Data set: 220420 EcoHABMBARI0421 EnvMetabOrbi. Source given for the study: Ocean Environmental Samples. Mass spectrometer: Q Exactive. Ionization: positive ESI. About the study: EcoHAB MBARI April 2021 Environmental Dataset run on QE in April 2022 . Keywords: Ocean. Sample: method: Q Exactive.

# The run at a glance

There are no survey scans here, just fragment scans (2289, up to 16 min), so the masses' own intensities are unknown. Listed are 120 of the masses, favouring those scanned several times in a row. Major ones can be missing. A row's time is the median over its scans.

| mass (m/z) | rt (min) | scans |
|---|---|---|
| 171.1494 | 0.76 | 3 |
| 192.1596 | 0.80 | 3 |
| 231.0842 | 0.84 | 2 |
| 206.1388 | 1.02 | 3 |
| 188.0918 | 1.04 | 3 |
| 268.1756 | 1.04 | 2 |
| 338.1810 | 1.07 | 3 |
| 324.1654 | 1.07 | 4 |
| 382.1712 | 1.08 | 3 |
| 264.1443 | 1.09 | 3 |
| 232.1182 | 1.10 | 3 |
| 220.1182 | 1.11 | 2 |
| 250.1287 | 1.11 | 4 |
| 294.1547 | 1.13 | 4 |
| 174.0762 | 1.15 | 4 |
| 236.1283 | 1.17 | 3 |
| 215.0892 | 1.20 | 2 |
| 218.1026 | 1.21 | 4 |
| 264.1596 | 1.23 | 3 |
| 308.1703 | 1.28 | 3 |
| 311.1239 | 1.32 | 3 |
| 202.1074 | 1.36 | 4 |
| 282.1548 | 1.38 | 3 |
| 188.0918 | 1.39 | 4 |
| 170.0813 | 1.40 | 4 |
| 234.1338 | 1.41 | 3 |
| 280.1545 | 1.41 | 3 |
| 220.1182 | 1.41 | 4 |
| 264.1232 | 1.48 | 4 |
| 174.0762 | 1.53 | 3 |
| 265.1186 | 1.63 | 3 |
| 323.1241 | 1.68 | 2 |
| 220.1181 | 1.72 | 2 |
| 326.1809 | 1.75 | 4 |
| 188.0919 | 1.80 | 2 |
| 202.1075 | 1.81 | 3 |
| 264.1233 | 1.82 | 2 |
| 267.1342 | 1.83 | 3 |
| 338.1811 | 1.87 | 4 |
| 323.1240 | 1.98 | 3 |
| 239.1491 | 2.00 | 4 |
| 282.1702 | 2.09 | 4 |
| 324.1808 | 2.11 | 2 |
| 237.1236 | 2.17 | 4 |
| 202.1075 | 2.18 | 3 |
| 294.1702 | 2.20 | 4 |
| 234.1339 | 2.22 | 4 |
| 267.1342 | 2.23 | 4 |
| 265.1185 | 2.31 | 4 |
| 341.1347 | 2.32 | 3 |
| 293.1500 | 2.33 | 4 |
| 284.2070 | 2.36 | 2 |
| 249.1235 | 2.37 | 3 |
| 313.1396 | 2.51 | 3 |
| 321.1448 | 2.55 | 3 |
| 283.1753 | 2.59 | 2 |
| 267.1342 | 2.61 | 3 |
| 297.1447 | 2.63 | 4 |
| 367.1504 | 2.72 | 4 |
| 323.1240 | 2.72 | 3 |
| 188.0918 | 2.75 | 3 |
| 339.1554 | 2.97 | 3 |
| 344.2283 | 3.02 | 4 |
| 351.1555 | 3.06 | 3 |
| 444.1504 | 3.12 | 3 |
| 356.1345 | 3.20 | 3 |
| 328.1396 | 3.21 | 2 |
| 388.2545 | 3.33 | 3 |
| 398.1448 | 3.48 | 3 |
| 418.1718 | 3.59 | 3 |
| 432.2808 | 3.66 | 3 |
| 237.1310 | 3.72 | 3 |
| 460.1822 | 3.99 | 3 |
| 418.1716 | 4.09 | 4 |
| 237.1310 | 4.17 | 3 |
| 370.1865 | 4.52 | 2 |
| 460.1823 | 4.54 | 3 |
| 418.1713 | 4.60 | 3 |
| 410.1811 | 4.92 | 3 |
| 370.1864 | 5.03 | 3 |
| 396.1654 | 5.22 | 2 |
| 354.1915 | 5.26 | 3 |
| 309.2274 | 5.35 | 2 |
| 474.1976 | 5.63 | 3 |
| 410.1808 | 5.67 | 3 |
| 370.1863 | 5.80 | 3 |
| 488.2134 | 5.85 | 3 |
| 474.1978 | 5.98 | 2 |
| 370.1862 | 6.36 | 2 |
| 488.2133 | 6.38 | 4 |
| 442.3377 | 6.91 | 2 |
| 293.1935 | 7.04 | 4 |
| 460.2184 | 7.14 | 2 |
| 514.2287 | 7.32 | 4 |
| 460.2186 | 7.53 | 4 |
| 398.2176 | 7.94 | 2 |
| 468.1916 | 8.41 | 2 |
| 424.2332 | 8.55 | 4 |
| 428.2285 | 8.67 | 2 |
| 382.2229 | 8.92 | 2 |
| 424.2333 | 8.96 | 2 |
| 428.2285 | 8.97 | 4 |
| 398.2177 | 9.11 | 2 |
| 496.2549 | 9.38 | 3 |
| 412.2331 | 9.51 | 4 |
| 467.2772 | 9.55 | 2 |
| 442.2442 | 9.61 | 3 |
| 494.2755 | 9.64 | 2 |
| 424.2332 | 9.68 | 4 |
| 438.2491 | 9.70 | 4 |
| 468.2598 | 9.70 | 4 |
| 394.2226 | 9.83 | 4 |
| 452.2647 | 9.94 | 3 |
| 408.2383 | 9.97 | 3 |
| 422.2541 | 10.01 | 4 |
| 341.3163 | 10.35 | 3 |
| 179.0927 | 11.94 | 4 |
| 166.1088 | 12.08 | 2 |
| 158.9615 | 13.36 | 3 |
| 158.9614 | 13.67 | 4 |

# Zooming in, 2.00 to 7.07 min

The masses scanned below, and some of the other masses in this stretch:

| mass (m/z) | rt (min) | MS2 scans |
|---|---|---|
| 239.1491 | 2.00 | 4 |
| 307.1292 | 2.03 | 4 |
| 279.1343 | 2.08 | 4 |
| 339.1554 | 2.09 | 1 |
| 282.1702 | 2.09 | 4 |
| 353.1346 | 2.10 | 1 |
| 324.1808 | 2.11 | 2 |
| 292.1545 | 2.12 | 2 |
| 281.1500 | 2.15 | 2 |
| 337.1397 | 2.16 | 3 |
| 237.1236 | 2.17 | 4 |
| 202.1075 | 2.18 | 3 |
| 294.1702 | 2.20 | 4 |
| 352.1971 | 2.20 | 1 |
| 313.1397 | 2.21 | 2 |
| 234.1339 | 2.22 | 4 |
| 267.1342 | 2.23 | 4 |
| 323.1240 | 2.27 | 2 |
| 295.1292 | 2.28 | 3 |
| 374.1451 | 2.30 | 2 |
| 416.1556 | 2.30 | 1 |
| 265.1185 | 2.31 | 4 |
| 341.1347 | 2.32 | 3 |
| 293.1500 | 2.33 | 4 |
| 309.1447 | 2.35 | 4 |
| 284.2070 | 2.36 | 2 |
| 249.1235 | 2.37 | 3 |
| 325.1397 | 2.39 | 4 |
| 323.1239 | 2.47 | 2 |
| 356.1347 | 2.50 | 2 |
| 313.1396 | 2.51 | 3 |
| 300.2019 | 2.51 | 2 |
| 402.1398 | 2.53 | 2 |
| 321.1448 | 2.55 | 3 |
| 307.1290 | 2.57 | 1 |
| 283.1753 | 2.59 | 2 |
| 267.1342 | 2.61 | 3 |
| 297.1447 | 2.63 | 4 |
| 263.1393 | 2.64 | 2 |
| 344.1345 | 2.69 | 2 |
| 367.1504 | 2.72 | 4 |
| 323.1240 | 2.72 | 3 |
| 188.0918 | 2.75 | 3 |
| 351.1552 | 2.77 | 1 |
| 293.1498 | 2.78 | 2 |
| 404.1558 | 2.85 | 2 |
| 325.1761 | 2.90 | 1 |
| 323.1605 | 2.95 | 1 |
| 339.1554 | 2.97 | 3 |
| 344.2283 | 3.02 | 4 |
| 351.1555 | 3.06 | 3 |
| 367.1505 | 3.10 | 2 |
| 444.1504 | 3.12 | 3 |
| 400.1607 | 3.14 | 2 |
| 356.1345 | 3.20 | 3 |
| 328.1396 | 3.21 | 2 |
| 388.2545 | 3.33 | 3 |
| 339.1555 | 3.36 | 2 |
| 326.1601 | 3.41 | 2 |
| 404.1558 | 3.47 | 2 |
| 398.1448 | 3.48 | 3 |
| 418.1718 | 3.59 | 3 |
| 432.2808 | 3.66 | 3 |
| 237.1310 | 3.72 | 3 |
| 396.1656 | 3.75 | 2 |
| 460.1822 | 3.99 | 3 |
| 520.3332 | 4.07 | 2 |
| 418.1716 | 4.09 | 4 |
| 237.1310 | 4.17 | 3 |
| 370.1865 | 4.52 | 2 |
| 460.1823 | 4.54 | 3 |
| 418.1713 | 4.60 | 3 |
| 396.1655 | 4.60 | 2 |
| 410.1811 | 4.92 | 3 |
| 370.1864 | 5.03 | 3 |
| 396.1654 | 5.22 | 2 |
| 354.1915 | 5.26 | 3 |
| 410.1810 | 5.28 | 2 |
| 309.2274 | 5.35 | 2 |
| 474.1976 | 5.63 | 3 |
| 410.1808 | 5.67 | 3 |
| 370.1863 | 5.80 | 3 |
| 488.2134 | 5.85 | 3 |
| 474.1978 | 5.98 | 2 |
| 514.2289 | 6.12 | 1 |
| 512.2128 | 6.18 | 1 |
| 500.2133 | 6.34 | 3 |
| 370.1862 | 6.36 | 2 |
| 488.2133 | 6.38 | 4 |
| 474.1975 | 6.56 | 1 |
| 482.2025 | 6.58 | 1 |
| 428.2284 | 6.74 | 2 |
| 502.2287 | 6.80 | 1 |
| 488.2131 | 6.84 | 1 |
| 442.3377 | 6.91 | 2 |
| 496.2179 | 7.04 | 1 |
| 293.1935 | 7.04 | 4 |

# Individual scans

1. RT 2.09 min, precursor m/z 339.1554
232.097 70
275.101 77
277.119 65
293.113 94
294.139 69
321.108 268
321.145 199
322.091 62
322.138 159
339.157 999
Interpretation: Tentative composition C16H23N2O6+. Confidence 0.52.
Assigned peaks: 232.097 C13H14NO3+; 277.119 C14H17N2O4+ loss of C2H6O2; 293.113 C14H17N2O5+ loss of C2H6O; 321.145 C16H21N2O5+ loss of H2O; 339.157 C16H23N2O6+ (precursor)

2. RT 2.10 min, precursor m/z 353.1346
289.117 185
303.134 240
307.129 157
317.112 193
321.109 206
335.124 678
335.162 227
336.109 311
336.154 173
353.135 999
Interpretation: Tentative composition C16H21N2O7+. Confidence 0.84.
Assigned peaks: 289.117 C12H19NO7+•; 307.129 C15H19N2O5+ loss of CH2O2; 321.109 C15H17N2O6+ loss of CH4O; 335.124 C16H19N2O6+ loss of H2O; 336.109 C16H18NO7+ loss of NH3; 353.135 C16H21N2O7+ (precursor)

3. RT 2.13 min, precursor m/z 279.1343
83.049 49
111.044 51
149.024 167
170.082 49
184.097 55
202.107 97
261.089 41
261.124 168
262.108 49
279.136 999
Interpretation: Composition C14H19N2O4+; not identified further. Confidence 0.94.
Assigned peaks: 83.049 C5H7O+; 111.044 C6H7O2+; 149.024 C8H5O3+; 170.082 C8H12NO3+; 184.097 C9H14NO3+ loss of C5H5NO; 202.107 C9H16NO4+ loss of C5H3N; 261.124 C14H17N2O3+ loss of H2O; 262.108 C14H16NO4+ loss of NH3; 279.136 C14H19N2O4+ (precursor)

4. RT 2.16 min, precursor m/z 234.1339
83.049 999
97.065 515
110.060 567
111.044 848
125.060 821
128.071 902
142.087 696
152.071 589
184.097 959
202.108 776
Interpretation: Composition C10H20NO5+; not identified further. Confidence 1.00. Class: Organooxygen compounds.
Assigned peaks: 83.049 C5H7O+; 97.065 C6H9O+; 110.060 C6H8NO+; 111.044 C6H7O2+; 125.060 C7H9O2+; 128.071 C6H10NO2+; 142.087 C7H12NO2+ loss of C3H8O3; 152.071 C8H10NO2+; 184.097 C9H14NO3+; 202.108 C9H16NO4+ loss of CH4O

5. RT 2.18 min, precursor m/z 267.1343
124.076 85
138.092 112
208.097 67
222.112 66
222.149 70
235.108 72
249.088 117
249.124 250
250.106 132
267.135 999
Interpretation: Composition C13H19N2O4+; not identified further. Confidence 0.95.
Assigned peaks: 124.076 C7H10NO+; 138.092 C8H12NO+; 208.097 C11H14NO3+ loss of C2H5NO; 222.112 C12H16NO3+ loss of CH3NO; 235.108 C12H15N2O3+ loss of CH4O; 249.124 C13H17N2O3+ loss of H2O; 267.135 C13H19N2O4+ (precursor)

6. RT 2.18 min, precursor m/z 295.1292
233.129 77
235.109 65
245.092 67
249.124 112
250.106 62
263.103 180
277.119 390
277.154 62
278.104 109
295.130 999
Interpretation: Composition C14H19N2O5+; not identified further. Confidence 1.00.
Assigned peaks: 233.129 C13H17N2O2+ loss of CH2O3; 245.092 C13H13N2O3+; 249.124 C13H17N2O3+ loss of CH2O2; 263.103 C13H15N2O4+ loss of CH4O; 277.119 C14H17N2O4+ loss of H2O; 278.104 C14H16NO5+ loss of NH3; 295.130 C14H19N2O5+ (precursor)

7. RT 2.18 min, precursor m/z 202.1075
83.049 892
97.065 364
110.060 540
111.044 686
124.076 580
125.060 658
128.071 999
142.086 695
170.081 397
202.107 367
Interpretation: Composition C9H16NO4+; not identified further. Possibly formed in the source. Confidence 1.00.
Assigned peaks: 83.049 C5H7O+; 97.065 C6H9O+; 110.060 C6H8NO+ loss of C3H8O3; 111.044 C6H7O2+ loss of C3H9NO2; 124.076 C7H10NO+ loss of C2H6O3; 125.060 C7H9O2+ loss of C2H7NO2; 128.071 C6H10NO2+ loss of C3H6O2; 142.086 C7H12NO2+ loss of C2H4O2; 170.081 C8H12NO3+ loss of CH4O; 202.107 C9H16NO4+ (precursor)

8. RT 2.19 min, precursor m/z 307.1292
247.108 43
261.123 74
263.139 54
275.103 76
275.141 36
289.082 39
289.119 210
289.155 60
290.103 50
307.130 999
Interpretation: Composition C15H19N2O5+; not identified further. Confidence 1.00.
Assigned peaks: 247.108 C13H15N2O3+ loss of C2H4O2; 261.123 C14H17N2O3+ loss of CH2O2; 263.139 C14H19N2O3+ loss of CO2; 275.103 C14H15N2O4+ loss of CH4O; 289.119 C15H17N2O4+ loss of H2O; 290.103 C15H16NO5+ loss of NH3; 307.130 C15H19N2O5+ (precursor)

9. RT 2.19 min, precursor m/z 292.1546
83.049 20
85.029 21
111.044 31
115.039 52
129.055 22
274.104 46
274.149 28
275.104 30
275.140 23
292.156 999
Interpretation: Composition C16H22NO4+; not identified further. Confidence 0.99.
Assigned peaks: 83.049 C5H7O+; 85.029 C4H5O2+; 111.044 C6H7O2+; 115.039 C5H7O3+; 129.055 C6H9O3+; 292.156 C16H22NO4+ (precursor)

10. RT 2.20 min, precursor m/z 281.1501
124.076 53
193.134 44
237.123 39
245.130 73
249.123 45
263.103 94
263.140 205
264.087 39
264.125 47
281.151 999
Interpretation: Composition C14H21N2O4+; not identified further. Confidence 0.95.
Assigned peaks: 124.076 C7H10NO+; 193.134 C11H17N2O+ loss of C3H4O3; 237.123 C12H17N2O3+ loss of C2H4O; 245.130 C14H17N2O2+ loss of 2 H2O; 249.123 C13H17N2O3+ loss of CH4O; 263.140 C14H19N2O3+ loss of H2O; 281.151 C14H21N2O4+ (precursor)

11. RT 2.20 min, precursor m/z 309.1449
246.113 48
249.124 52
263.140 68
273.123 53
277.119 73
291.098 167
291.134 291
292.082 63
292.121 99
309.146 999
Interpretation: Composition C15H21N2O5+; not identified further. Confidence 1.00.
Assigned peaks: 246.113 C14H16NO3+ loss of CH5NO2; 249.124 C13H17N2O3+ loss of C2H4O2; 263.140 C14H19N2O3+ loss of CH2O2; 273.123 C15H17N2O3+ loss of 2 H2O; 277.119 C14H17N2O4+ loss of CH4O; 291.134 C15H19N2O4+ loss of H2O; 309.146 C15H21N2O5+ (precursor)

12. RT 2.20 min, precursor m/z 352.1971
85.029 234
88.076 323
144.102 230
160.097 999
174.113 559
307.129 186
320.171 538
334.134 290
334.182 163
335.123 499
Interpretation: C15H30NO8+; most likely C15H29NO8 as [M+H]+. No structure assigned. Confidence 0.94. Class: Organooxygen compounds.
Assigned peaks: 85.029 C4H5O2+; 88.076 C4H10NO+; 144.102 C7H14NO2+; 160.097 C7H14NO3+; 174.113 C8H16NO3+; 320.171 C14H26NO7+ loss of CH4O

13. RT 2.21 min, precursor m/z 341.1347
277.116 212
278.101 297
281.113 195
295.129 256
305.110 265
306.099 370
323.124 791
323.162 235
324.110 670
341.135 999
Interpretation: Composition C15H21N2O7+; not identified further. Confidence 0.99.
Assigned peaks: 281.113 C13H17N2O5+ loss of C2H4O2; 295.129 C14H19N2O5+ loss of CH2O2; 323.124 C15H19N2O6+ loss of H2O; 341.135 C15H21N2O7+ (precursor)

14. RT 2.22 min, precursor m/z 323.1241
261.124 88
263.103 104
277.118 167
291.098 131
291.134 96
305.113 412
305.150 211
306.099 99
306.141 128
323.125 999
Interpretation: Composition C15H19N2O6+; not identified further. Confidence 0.99.
Assigned peaks: 261.124 C14H17N2O3+ loss of CH2O3; 263.103 C13H15N2O4+ loss of C2H4O2; 277.118 C14H17N2O4+ loss of CH2O2; 291.098 C14H15N2O5+ loss of CH4O; 305.113 C15H17N2O5+ loss of H2O; 323.125 C15H19N2O6+ (precursor)

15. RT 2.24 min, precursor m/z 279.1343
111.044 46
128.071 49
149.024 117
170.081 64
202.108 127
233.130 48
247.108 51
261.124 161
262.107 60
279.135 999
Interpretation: Composition C14H19N2O4+; not identified further. Confidence 0.91.
Assigned peaks: 111.044 C6H7O2+; 128.071 C6H10NO2+; 149.024 C8H5O3+; 170.081 C8H12NO3+; 202.108 C9H16NO4+ loss of C5H3N; 247.108 C13H15N2O3+ loss of CH4O; 261.124 C14H17N2O3+ loss of H2O; 262.107 C14H16NO4+ loss of NH3; 279.135 C14H19N2O4+ (precursor)

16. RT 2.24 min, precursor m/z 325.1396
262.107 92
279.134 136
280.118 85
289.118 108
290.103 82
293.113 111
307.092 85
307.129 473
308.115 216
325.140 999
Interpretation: Composition C15H21N2O6+; not identified further. Confidence 0.99.
Assigned peaks: 262.107 C14H16NO4+ loss of CH5NO2; 279.134 C14H19N2O4+ loss of CH2O2; 280.118 C14H18NO5+ loss of CH3NO; 289.118 C15H17N2O4+ loss of 2 H2O; 290.103 C15H16NO5+ loss of H2O + NH3; 293.113 C14H17N2O5+ loss of CH4O; 307.129 C15H19N2O5+ loss of H2O; 325.140 C15H21N2O6+ (precursor)

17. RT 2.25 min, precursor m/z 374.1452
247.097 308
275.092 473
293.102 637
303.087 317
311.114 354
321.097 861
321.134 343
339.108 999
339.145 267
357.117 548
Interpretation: C16H24NO9+; most likely C16H20O9 as [M+NH4]+. No structure assigned. Confidence 0.98.
Assigned peaks: 247.097 C14H15O4+; 275.092 C15H15O5+; 293.102 C15H17O6+; 303.087 C16H15O6+; 311.114 C15H19O7+ loss of CH5NO2; 321.097 C16H17O7+ loss of 2 H2O + NH3; 339.108 C16H19O8+ loss of H2O + NH3

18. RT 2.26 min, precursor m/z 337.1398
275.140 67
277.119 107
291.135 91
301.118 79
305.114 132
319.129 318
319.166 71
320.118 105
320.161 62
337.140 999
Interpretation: Composition C16H21N2O6+; not identified further. Confidence 0.99.
Assigned peaks: 275.140 C15H19N2O3+ loss of CH2O3; 277.119 C14H17N2O4+ loss of C2H4O2; 291.135 C15H19N2O4+ loss of CH2O2; 301.118 C16H17N2O4+ loss of 2 H2O; 305.114 C15H17N2O5+ loss of CH4O; 319.129 C16H19N2O5+ loss of H2O; 337.140 C16H21N2O6+ (precursor)

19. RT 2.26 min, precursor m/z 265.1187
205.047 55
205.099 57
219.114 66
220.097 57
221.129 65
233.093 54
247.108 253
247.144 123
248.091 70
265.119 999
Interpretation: Composition C13H17N2O4+; not identified further. Confidence 1.00.
Assigned peaks: 220.097 C12H14NO3+ loss of CH3NO; 221.129 C12H17N2O2+ loss of CO2; 233.093 C12H13N2O3+ loss of CH4O; 247.108 C13H15N2O3+ loss of H2O; 248.091 C13H14NO4+ loss of NH3; 265.119 C13H17N2O4+ (precursor)

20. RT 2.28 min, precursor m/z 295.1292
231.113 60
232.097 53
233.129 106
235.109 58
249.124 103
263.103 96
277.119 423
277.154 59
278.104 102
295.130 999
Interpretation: Composition C14H19N2O5+; not identified further. Confidence 1.00.
Assigned peaks: 231.113 C13H15N2O2+ loss of CH2O2 + H2O; 232.097 C13H14NO3+ loss of CH5NO2; 233.129 C13H17N2O2+ loss of CH2O3; 235.109 C12H15N2O3+ loss of C2H4O2; 249.124 C13H17N2O3+ loss of CH2O2; 263.103 C13H15N2O4+ loss of CH4O; 277.119 C14H17N2O4+ loss of H2O; 295.130 C14H19N2O5+ (precursor)

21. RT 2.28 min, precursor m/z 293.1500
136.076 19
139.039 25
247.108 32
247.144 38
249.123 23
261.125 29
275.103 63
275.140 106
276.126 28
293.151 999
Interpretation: Composition C15H21N2O4+; not identified further. Confidence 1.00.
Assigned peaks: 136.076 C8H10NO+; 139.039 C7H7O3+; 247.108 C13H15N2O3+ loss of C2H6O; 247.144 C14H19N2O2+ loss of CH2O2; 249.123 C13H17N2O3+ loss of C2H4O; 275.140 C15H19N2O3+ loss of H2O; 293.151 C15H21N2O4+ (precursor)

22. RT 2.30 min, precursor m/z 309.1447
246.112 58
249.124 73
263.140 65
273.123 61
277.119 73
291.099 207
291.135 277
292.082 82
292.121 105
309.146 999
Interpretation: Composition C15H21N2O5+; not identified further. Confidence 0.99.
Assigned peaks: 246.112 C14H16NO3+ loss of CH5NO2; 249.124 C13H17N2O3+ loss of C2H4O2; 263.140 C14H19N2O3+ loss of CH2O2; 273.123 C15H17N2O3+ loss of 2 H2O; 277.119 C14H17N2O4+ loss of CH4O; 291.135 C15H19N2O4+ loss of H2O; 309.146 C15H21N2O5+ (precursor)

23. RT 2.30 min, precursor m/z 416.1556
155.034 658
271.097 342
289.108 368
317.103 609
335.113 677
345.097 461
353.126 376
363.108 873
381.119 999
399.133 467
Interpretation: C18H26NO10+; most likely C18H22O10 as [M+NH4]+. No structure assigned. Confidence 0.96.
Assigned peaks: 155.034 C7H7O4+; 271.097 C16H15O4+; 289.108 C16H17O5+; 317.103 C17H17O6+; 335.113 C17H19O7+; 345.097 C18H17O7+; 363.108 C18H19O8+ loss of 2 H2O + NH3; 381.119 C18H21O9+ loss of H2O + NH3

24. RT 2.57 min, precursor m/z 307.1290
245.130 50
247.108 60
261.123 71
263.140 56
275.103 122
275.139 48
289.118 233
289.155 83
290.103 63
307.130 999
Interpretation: Tentative composition C15H19N2O5+. Confidence 0.85.
Assigned peaks: 245.130 C14H17N2O2+ loss of CH2O3; 247.108 C13H15N2O3+ loss of C2H4O2; 261.123 C14H17N2O3+ loss of CH2O2; 263.140 C14H19N2O3+ loss of CO2; 275.103 C14H15N2O4+ loss of CH4O; 289.118 C15H17N2O4+ loss of H2O; 290.103 C15H16NO5+ loss of NH3; 307.130 C15H19N2O5+ (precursor)

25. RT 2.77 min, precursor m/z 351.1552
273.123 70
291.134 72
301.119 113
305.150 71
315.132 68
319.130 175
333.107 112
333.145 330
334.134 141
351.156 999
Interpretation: C17H23N2O6+; most likely C17H22N2O6 as [M+H]+. No structure assigned. Confidence 0.85.
Possible structures for C17H22N2O6 [M+H]+ (probability): NC1C2C(CC(=O)O)OCC=C3CN4CCC1(C(=O)C(=O)O)C4CC32: 0.12; something else: 0.88
Assigned peaks: 273.123 C15H17N2O3+ loss of C2H6O3; 291.134 C15H19N2O4+ loss of C2H4O2; 301.119 C16H17N2O4+; 305.150 C16H21N2O4+ loss of CH2O2; 319.130 C16H19N2O5+ loss of CH4O; 333.145 C17H21N2O5+ loss of H2O; 351.156 C17H23N2O6+ (precursor)

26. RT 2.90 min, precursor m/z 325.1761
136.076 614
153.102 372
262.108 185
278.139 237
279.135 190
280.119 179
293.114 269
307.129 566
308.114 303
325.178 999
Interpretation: Neutral losses: C2H7N to 280.119, C2H6O to 279.135. Fragments with one fitting formula: 153.102 C8H13N2O+, 136.076 C8H10NO+. Often a marker: 136.076 (tyrosine immonium); isomers are possible.

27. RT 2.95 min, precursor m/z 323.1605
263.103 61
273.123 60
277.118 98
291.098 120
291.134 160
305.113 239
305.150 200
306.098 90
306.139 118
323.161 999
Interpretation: Tentative composition C16H23N2O5+. Confidence 0.81.
Assigned peaks: 263.103 C13H15N2O4+ loss of C3H8O; 273.123 C15H17N2O3+; 277.118 C14H17N2O4+ loss of C2H6O; 291.134 C15H19N2O4+ loss of CH4O; 305.150 C16H21N2O4+ loss of H2O; 323.161 C16H23N2O5+ (precursor)

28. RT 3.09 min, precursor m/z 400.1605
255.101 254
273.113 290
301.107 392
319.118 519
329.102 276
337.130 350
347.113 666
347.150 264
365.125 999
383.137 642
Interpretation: C18H26NO9+; most likely C18H22O9 as [M+NH4]+. No structure assigned. Confidence 0.96.
Assigned peaks: 255.101 C16H15O3+; 273.113 C16H17O4+; 301.107 C17H17O5+; 319.118 C17H19O6+; 329.102 C18H17O6+; 347.113 C18H19O7+ loss of 2 H2O + NH3

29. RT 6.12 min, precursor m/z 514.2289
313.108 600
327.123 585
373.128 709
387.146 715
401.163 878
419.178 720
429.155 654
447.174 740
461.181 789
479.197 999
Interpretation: Tentative composition C24H36NO11+. This spectrum alone may not be enough to confirm it.

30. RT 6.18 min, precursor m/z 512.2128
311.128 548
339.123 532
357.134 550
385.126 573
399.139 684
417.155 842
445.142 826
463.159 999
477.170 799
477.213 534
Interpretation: Composition C24H34NO11+; not identified further.

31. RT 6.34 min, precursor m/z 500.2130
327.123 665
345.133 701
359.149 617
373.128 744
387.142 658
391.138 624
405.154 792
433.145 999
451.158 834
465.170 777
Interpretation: Composition C23H34NO11+; not identified further.

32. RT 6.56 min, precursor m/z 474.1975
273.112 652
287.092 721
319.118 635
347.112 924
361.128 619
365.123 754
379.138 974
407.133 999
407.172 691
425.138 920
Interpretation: C21H32NO11+; most likely C21H28O11 as [M+NH4]+. No structure assigned. Confidence 0.91.
Assigned peaks: 347.112 C18H19O7+; 361.128 C19H21O7+; 365.123 C18H21O8+; 379.138 C19H23O8+

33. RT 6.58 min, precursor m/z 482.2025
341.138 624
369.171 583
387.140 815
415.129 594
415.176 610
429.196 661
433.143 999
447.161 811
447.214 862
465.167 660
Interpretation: Composition C23H32NO10+; not identified further.

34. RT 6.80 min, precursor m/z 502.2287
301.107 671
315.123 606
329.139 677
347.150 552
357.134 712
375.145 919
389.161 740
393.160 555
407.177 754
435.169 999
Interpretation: Likely calcium adduct ion: CaC18H39N4O8Na+. Confidence 0.50.

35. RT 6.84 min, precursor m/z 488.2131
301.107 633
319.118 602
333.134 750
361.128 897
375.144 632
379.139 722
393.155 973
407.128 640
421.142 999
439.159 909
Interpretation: C22H34NO11+; most likely C22H30O11 as [M+NH4]+. No structure assigned. Confidence 0.77.
Assigned peaks: 361.128 C19H21O7+; 375.144 C20H23O7+; 379.139 C19H23O8+; 393.155 C20H25O8+; 439.159 C21H27O10+

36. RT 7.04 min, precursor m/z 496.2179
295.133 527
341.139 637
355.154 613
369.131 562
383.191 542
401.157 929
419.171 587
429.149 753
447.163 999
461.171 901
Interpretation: C24H34NO10+; most likely C24H30O10 as [M+NH4]+. No structure assigned.

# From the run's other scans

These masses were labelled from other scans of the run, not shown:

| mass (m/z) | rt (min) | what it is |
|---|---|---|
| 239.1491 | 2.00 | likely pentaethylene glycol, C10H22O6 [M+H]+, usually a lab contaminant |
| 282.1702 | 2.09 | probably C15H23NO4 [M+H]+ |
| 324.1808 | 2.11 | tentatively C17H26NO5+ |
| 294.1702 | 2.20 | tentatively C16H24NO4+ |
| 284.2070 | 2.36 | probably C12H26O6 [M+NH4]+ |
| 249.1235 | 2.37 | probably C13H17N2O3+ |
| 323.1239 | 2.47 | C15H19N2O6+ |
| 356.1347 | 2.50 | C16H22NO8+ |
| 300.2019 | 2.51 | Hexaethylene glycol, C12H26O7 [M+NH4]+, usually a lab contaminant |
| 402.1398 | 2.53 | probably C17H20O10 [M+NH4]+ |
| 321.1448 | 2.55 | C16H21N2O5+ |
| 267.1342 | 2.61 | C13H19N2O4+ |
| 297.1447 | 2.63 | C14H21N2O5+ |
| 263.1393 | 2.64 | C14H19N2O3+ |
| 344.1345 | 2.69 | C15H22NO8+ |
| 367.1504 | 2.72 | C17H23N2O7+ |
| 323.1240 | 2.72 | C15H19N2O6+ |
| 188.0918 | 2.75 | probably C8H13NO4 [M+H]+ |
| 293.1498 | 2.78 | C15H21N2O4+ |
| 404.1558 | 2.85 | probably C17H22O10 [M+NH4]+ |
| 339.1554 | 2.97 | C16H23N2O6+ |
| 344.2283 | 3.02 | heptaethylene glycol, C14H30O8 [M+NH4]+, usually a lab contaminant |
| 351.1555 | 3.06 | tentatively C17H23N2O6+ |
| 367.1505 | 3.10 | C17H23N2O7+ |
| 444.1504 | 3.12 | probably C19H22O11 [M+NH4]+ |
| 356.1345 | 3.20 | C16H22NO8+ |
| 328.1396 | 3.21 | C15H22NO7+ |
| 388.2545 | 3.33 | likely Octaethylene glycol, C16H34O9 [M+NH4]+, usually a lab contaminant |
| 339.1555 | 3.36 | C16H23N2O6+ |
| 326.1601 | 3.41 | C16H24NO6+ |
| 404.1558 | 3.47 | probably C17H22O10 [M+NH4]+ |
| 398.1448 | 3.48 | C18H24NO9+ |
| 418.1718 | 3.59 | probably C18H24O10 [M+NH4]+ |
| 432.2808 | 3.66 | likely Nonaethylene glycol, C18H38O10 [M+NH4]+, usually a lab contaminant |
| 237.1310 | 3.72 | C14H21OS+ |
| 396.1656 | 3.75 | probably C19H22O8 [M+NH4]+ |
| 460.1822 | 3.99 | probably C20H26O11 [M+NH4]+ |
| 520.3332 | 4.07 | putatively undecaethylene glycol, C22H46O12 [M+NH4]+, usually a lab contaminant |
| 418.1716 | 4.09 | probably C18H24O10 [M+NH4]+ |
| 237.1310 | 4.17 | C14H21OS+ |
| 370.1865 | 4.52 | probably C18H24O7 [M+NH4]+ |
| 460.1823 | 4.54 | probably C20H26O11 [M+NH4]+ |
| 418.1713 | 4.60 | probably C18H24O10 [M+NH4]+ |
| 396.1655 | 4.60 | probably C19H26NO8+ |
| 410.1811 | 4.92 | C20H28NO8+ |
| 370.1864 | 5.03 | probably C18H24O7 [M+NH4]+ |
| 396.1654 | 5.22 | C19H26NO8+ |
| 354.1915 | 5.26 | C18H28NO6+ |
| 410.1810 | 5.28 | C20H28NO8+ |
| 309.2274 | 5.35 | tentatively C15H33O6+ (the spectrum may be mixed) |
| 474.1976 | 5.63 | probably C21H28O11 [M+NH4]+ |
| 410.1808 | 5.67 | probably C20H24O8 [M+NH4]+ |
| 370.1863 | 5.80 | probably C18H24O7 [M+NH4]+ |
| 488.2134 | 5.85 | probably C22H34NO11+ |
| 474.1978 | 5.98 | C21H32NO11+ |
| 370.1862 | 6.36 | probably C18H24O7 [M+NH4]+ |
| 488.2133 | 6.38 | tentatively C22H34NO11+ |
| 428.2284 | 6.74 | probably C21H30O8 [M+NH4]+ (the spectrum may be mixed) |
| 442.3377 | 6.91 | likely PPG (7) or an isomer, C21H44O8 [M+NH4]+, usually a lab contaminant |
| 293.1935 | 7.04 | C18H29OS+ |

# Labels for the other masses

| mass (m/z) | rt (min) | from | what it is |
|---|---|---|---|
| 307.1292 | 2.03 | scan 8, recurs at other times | C15H19N2O5+ (perhaps background, or a peak's tail) |
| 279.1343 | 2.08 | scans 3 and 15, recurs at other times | C14H19N2O4+ (perhaps background, or a peak's tail) |
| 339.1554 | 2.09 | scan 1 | tentatively C16H23N2O6+ |
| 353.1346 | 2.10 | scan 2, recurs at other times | tentatively C16H21N2O7+ (perhaps background, or a peak's tail) |
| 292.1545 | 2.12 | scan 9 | C16H22NO4+ |
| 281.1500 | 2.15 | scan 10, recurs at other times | C14H21N2O4+ (perhaps background, or a peak's tail) |
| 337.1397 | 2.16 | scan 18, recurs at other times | C16H21N2O6+ (perhaps background, or a peak's tail) |
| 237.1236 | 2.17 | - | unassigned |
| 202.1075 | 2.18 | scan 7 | C9H16NO4+ |
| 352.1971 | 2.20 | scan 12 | probably C15H29NO8 [M+H]+ |
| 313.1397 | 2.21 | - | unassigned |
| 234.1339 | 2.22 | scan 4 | C10H20NO5+ |
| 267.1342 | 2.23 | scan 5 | C13H19N2O4+ |
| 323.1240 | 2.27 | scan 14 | C15H19N2O6+ |
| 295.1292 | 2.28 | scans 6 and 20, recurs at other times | C14H19N2O5+ (perhaps background, or a peak's tail) |
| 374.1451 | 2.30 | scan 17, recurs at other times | probably C16H20O9 [M+NH4]+ (perhaps background, or a peak's tail) |
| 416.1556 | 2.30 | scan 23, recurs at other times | probably C18H22O10 [M+NH4]+ (perhaps background, or a peak's tail) |
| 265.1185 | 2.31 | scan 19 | C13H17N2O4+ |
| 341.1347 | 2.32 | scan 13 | C15H21N2O7+ |
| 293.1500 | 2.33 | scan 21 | C15H21N2O4+ |
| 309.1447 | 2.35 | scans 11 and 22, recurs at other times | C15H21N2O5+ (perhaps background, or a peak's tail) |
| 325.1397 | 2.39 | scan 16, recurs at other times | C15H21N2O6+ (perhaps background, or a peak's tail) |
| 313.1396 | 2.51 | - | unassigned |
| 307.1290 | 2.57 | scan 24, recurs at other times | tentatively C15H19N2O5+ (perhaps background, or a peak's tail) |
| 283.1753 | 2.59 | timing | probably [M+H]+ of the molecule that gives 300.2019 (Hexaethylene glycol), usually a lab contaminant |
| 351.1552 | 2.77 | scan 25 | probably C17H22N2O6 [M+H]+ |
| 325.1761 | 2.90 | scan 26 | unassigned |
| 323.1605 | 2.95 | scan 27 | tentatively C16H23N2O5+ |
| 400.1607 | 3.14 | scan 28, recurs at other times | probably C18H22O9 [M+NH4]+ (perhaps background, or a peak's tail) |
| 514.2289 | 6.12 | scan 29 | tentatively C24H36NO11+ |
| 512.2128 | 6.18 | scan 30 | probably C24H34NO11+ |
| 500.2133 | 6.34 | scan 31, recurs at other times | probably C23H34NO11+ (perhaps background, or a peak's tail) |
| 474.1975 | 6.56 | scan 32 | probably C21H28O11 [M+NH4]+ |
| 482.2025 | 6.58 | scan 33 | probably C23H32NO10+ |
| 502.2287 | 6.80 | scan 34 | probably a calcium adduct ion |
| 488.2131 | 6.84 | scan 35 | probably C22H30O11 [M+NH4]+ |
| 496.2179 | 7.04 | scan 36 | probably C24H30O10 [M+NH4]+ |

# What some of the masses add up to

- At 2.51 min, 2 masses probably come from one molecule, Hexaethylene glycol (C12H26O7), usually a lab contaminant: 300.2019 [M+NH4]+ and 283.1753 [M+H]+.